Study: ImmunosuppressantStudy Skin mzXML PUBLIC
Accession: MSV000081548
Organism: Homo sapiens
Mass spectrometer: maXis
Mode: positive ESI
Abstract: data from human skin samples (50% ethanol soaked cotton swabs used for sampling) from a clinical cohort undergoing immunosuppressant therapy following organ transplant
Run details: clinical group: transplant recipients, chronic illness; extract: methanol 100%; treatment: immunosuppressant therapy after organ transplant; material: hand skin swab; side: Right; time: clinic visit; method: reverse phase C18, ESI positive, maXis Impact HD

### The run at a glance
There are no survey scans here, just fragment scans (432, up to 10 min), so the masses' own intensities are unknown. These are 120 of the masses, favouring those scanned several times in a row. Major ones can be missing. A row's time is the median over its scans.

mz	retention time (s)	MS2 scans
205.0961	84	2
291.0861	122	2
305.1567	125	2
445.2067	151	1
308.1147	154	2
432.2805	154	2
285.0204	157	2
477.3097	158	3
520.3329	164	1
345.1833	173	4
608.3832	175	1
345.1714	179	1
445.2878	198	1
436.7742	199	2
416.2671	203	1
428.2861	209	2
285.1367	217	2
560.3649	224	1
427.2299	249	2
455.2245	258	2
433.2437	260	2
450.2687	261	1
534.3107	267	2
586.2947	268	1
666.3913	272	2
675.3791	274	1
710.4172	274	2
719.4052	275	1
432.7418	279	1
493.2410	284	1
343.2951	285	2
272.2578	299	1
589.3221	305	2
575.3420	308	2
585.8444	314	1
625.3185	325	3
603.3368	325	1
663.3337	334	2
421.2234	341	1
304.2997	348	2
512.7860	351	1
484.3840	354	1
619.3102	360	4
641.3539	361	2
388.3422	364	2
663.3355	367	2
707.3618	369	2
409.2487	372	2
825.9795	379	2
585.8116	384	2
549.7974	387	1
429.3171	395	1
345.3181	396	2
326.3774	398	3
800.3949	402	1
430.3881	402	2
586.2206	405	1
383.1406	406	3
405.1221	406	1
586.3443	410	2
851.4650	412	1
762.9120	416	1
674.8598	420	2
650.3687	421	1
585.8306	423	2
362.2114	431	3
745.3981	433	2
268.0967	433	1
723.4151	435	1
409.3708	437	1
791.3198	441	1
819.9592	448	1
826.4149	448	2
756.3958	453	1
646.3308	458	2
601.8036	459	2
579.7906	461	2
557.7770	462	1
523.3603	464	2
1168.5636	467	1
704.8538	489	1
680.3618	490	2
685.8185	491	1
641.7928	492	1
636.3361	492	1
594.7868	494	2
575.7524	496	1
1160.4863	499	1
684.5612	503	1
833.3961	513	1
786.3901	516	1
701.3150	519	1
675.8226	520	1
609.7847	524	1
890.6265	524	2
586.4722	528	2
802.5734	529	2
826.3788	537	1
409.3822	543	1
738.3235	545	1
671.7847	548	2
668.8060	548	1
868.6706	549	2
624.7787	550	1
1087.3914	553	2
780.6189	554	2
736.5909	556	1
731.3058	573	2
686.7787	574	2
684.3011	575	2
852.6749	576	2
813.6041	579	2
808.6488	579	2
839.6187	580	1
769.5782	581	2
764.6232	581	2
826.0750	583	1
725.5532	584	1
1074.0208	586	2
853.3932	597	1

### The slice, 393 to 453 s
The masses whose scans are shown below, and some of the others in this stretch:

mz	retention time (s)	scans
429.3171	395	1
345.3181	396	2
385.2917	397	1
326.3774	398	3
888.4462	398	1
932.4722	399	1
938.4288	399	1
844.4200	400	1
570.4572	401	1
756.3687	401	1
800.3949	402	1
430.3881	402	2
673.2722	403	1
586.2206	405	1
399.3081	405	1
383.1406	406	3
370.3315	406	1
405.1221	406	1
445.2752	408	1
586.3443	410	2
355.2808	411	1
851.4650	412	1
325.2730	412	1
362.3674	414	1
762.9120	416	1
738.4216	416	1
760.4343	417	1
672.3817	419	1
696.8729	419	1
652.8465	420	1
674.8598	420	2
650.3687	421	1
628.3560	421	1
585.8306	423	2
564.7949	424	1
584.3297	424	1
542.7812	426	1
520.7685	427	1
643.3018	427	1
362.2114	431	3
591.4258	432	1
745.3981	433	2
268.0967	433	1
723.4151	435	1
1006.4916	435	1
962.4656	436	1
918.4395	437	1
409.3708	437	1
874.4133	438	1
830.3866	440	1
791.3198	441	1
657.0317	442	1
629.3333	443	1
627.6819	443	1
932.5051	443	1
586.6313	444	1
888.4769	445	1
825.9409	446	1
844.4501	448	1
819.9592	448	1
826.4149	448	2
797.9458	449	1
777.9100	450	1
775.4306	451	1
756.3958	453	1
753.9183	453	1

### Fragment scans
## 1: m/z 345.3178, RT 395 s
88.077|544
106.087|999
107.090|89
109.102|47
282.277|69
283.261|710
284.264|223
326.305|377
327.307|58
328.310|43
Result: Fragments with one fitting formula: 106.087 C4H12NO2+, 88.077 C4H10NO+.

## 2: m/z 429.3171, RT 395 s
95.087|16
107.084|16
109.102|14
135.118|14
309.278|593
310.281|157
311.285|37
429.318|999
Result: Tentatively Laureth-5, CCCCCCCCCCCCOCCOCCOCCOCCOCCO or a related isomer (C22H46O6, [M+Na]+). This ion alone may not settle the call. (p = 0.60)

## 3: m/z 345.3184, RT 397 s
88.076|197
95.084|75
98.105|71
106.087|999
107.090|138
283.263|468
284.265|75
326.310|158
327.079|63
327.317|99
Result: Fragments with one fitting formula: 106.087 C4H12NO2+, 88.076 C4H10NO+.

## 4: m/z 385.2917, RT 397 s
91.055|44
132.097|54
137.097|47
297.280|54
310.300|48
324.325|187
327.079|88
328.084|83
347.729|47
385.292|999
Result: Ion formula probably C20H42NaO5+. This ion alone may not settle the call.

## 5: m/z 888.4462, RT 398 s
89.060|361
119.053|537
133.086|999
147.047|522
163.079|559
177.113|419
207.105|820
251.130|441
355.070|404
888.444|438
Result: Fragments with one fitting formula: 89.060 C4H9O2+. Possible markers: 89.060 (polyethylene glycol unit).

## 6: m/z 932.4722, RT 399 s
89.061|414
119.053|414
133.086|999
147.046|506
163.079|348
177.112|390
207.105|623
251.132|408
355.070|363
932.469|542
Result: Fragments with one fitting formula: 89.061 C4H9O2+. Possible markers: 89.061 (polyethylene glycol unit).

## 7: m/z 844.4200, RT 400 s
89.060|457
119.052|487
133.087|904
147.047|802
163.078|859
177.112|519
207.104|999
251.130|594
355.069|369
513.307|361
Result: Fragments with one fitting formula: 89.060 C4H9O2+. Possible markers: 89.060 (polyethylene glycol unit).

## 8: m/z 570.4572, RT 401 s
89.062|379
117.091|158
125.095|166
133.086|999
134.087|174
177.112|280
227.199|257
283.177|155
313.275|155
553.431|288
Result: Ion formula probably C29H64NO9+.

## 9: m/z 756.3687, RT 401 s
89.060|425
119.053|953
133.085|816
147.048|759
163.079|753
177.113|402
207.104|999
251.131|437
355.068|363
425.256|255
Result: Fragments with one fitting formula: 89.060 C4H9O2+. Possible markers: 89.060 (polyethylene glycol unit).

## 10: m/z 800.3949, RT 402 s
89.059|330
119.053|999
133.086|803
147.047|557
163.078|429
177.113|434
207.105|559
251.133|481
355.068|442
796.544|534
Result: Fragments with one fitting formula: 89.059 C4H9O2+. Possible markers: 89.059 (polyethylene glycol unit).

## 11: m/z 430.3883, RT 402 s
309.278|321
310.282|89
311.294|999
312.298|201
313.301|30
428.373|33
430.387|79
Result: Tentatively bis(2-hydroxyethyl)-methyl-(2-octadecanoyloxyethyl)azanium, CCCCCCCCCCCCCCCCCC(=O)OCC[N+](C)(CCO)CCO or a related isomer (C25H52NO4, [M]+). This scan alone may not settle the call. (p = 0.54).
Peak assignments:
  311.294: C20H39O2+
  430.387: C25H52NO4+ precursor

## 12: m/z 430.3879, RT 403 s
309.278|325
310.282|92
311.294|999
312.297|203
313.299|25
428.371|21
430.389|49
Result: Tentatively bis(2-hydroxyethyl)-methyl-(2-octadecanoyloxyethyl)azanium, CCCCCCCCCCCCCCCCCC(=O)OCC[N+](C)(CCO)CCO or a related isomer (C25H52NO4, [M]+). This scan alone may not settle the call. (p = 0.52).
Peak assignments:
  311.294: C20H39O2+
  430.389: C25H52NO4+ precursor

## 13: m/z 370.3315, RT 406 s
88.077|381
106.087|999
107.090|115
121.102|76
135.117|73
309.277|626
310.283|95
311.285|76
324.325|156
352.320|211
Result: The ion is C22H44NO3+. This scan alone may not settle the call. (p = 0.97).
Peak assignments:
  106.087: C4H12NO2+
  121.102: C9H13+
  135.117: C10H15+
  324.325: C21H42NO+
  352.320: C22H42NO2+

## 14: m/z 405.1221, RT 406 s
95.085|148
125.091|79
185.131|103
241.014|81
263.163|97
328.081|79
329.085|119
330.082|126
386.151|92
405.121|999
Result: The ion is C22H23NaO4P+. This ion alone may not settle the call.

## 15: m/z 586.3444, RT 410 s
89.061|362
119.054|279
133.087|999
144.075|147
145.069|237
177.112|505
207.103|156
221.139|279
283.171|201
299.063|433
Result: Fragments with one fitting formula: 89.061 C4H9O2+. Possible markers: 89.061 (polyethylene glycol unit).

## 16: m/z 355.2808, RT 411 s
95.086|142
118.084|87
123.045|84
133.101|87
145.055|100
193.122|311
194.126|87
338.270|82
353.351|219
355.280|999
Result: Fragments with one fitting formula: 95.086 C7H11+.

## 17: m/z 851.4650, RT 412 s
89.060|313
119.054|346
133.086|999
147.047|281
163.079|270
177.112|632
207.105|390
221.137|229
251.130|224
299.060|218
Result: Fragments with one fitting formula: 89.060 C4H9O2+. Possible markers: 89.060 (polyethylene glycol unit).

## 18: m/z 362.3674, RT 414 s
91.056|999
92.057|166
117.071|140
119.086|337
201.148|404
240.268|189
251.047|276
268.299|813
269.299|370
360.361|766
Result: Fragments with one fitting formula: 119.086 C9H11+.

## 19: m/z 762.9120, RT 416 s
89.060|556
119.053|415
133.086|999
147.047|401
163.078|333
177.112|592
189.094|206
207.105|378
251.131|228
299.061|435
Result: Fragments with one fitting formula: 89.060 C4H9O2+. Possible markers: 89.060 (polyethylene glycol unit).

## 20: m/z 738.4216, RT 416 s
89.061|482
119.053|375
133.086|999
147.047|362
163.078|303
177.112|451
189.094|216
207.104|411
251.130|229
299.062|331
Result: Fragments with one fitting formula: 89.061 C4H9O2+. Possible markers: 89.061 (polyethylene glycol unit).

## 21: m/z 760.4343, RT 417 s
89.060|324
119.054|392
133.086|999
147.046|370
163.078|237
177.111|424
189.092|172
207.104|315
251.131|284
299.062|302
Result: Fragments with one fitting formula: 89.060 C4H9O2+. Possible markers: 89.060 (polyethylene glycol unit).

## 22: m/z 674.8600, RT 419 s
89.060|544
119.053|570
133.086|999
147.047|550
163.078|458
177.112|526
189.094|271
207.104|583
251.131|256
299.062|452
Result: Fragments with one fitting formula: 89.060 C4H9O2+. Possible markers: 89.060 (polyethylene glycol unit).

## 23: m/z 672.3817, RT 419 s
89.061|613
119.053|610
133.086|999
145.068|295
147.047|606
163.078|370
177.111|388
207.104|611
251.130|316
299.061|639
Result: Fragments with one fitting formula: 89.061 C4H9O2+. Possible markers: 89.061 (polyethylene glycol unit).

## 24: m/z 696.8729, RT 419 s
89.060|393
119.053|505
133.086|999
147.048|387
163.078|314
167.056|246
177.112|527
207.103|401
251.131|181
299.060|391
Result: Fragments with one fitting formula: 89.060 C4H9O2+. Possible markers: 89.060 (polyethylene glycol unit).

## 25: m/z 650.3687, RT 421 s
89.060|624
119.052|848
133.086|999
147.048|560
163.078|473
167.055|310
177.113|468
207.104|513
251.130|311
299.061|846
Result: Fragments with one fitting formula: 89.060 C4H9O2+. Possible markers: 89.060 (polyethylene glycol unit).

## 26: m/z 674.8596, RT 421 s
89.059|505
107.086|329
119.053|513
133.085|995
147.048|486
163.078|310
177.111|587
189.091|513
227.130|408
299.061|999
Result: Fragments with one fitting formula: 107.086 C8H11+, 89.059 C4H9O2+. Possible markers: 89.059 (polyethylene glycol unit).

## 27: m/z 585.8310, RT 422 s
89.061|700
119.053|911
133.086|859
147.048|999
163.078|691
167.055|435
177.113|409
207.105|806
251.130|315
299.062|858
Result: Fragments with one fitting formula: 89.061 C4H9O2+. Possible markers: 89.061 (polyethylene glycol unit).

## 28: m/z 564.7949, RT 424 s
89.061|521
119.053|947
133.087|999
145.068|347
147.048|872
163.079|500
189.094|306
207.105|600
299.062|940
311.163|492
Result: Fragments with one fitting formula: 89.061 C4H9O2+. Possible markers: 89.061 (polyethylene glycol unit).

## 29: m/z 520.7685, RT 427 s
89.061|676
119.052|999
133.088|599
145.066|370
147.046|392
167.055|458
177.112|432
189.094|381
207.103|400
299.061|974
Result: Fragments with one fitting formula: 89.061 C4H9O2+. Possible markers: 89.061 (polyethylene glycol unit).

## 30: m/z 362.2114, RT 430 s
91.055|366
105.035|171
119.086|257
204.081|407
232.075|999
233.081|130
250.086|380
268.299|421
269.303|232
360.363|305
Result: Likely Octocrylene, CCCCC(CC)COC(=O)C(C#N)=C(c1ccccc1)c1ccccc1 (C24H27NO2, [M+H]+). (p = 0.89). Likely class: Benzene and substituted derivatives.
Candidates for C24H27NO2 [M+H]+, with the chance of each:
  0.89 Octocrylene, CCCCC(CC)COC(=O)C(C#N)=C(c1ccccc1)c1ccccc1
  0.11 not listed
Peak assignments:
  91.055: C7H7+
  119.086: C9H11+
  204.081: C15H10N+ (*C(C#N)=C(c1ccccc1)c1ccccc1)
  232.075: C16H10NO+ (*C(=O)C(C#N)=C(c1ccccc1)c1ccccc1)
  250.086: C16H12NO2+ (*OC(=O)C(C#N)=C(c1ccccc1)c1ccccc1)

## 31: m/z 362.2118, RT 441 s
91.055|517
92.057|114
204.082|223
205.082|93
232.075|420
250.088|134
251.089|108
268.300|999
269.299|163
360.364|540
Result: Ion formula probably C24H28NO2+. This ion alone may not settle the call. Much of the strong signal is not assigned to this ion.

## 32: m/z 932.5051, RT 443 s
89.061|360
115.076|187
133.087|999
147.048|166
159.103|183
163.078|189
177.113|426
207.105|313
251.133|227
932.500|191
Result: Fragments with one fitting formula: 115.076 C6H11O2+.

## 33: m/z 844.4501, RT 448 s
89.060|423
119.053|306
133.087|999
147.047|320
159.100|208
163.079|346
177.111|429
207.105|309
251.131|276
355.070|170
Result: Fragments with one fitting formula: 89.060 C4H9O2+. Possible markers: 89.060 (polyethylene glycol unit).

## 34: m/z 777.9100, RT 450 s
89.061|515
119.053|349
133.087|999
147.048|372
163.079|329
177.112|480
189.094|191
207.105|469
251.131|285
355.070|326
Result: Fragments with one fitting formula: 89.061 C4H9O2+. Possible markers: 89.061 (polyethylene glycol unit).

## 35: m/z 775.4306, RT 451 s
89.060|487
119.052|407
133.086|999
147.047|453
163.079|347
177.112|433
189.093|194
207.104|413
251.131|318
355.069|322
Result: Fragments with one fitting formula: 89.060 C4H9O2+. Possible markers: 89.060 (polyethylene glycol unit).

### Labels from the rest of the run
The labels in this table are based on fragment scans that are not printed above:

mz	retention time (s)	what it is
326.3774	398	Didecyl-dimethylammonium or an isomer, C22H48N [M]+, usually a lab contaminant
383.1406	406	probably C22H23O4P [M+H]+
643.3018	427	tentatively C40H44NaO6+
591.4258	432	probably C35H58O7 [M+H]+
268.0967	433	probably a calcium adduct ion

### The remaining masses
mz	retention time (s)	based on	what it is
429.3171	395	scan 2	tentatively Laureth-5 or an isomer, C22H46O6 [M+Na]+, usually a lab contaminant
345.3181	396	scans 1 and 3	unassigned
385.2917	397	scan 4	tentatively C20H42NaO5+
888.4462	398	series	probably a PEG-type polymer or detergent, in a series with steps of C2H4O
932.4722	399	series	probably a PEG-type polymer or detergent, in a series with steps of C2H4O
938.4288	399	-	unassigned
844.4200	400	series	probably a PEG-type polymer or detergent, in a series with steps of C2H4O
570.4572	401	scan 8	tentatively C29H64NO9+
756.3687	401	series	probably a PEG-type polymer or detergent, in a series with steps of C2H4O
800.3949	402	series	probably a PEG-type polymer or detergent, in a series with steps of C2H4O
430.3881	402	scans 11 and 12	tentatively bis(2-hydroxyethyl)-methyl-(2-octadecanoyloxyethyl)azanium or an isomer, C25H52NO4 [M]+, usually a lab contaminant
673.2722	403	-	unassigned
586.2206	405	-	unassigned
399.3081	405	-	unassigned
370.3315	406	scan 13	probably C22H44NO3+
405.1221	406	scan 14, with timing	probably [M+Na]+ of the molecule that gives 383.1406 (C22H23O4P)
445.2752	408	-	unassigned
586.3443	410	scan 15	unassigned
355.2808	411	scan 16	unassigned
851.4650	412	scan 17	unassigned
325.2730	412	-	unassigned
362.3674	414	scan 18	unassigned
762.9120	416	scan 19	unassigned
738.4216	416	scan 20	unassigned
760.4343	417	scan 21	unassigned
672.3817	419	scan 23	unassigned
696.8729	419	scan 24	unassigned
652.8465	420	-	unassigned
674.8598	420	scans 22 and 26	unassigned
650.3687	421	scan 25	unassigned
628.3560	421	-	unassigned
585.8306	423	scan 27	unassigned
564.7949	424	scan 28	unassigned
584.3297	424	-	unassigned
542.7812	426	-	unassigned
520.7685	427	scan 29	unassigned
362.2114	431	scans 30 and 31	likely Octocrylene, C24H27NO2 [M+H]+, usually a lab contaminant
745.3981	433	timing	probably [2M+Na]+ of the molecule that gives 362.2114 (likely Octocrylene), usually a lab contaminant
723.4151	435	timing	probably [2M+H]+ of the molecule that gives 362.2114 (likely Octocrylene), usually a lab contaminant
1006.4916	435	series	probably a PEG-type polymer or detergent, in a series with steps of C2H4O
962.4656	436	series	probably a PEG-type polymer or detergent, in a series with steps of C2H4O
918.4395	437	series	probably a PEG-type polymer or detergent, in a series with steps of C2H4O
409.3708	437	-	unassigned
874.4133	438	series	probably a PEG-type polymer or detergent, in a series with steps of C2H4O
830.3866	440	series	probably a PEG-type polymer or detergent, in a series with steps of C2H4O
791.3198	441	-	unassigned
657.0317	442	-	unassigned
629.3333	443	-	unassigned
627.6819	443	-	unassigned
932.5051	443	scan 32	unassigned
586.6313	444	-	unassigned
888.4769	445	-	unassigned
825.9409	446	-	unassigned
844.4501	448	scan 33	unassigned
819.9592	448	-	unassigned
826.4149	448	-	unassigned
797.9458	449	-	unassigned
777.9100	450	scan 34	unassigned
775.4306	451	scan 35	unassigned
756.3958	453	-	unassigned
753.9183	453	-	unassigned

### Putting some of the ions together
- At 406 s, 2 masses probably come from one molecule, C22H23O4P: 383.1406 [M+H]+ and 405.1221 [M+Na]+.
- At 431 s, 3 masses probably come from one molecule, likely Octocrylene (C24H27NO2), usually a lab contaminant: 362.2114 [M+H]+, 723.4151 [2M+H]+ and 745.3981 [2M+Na]+.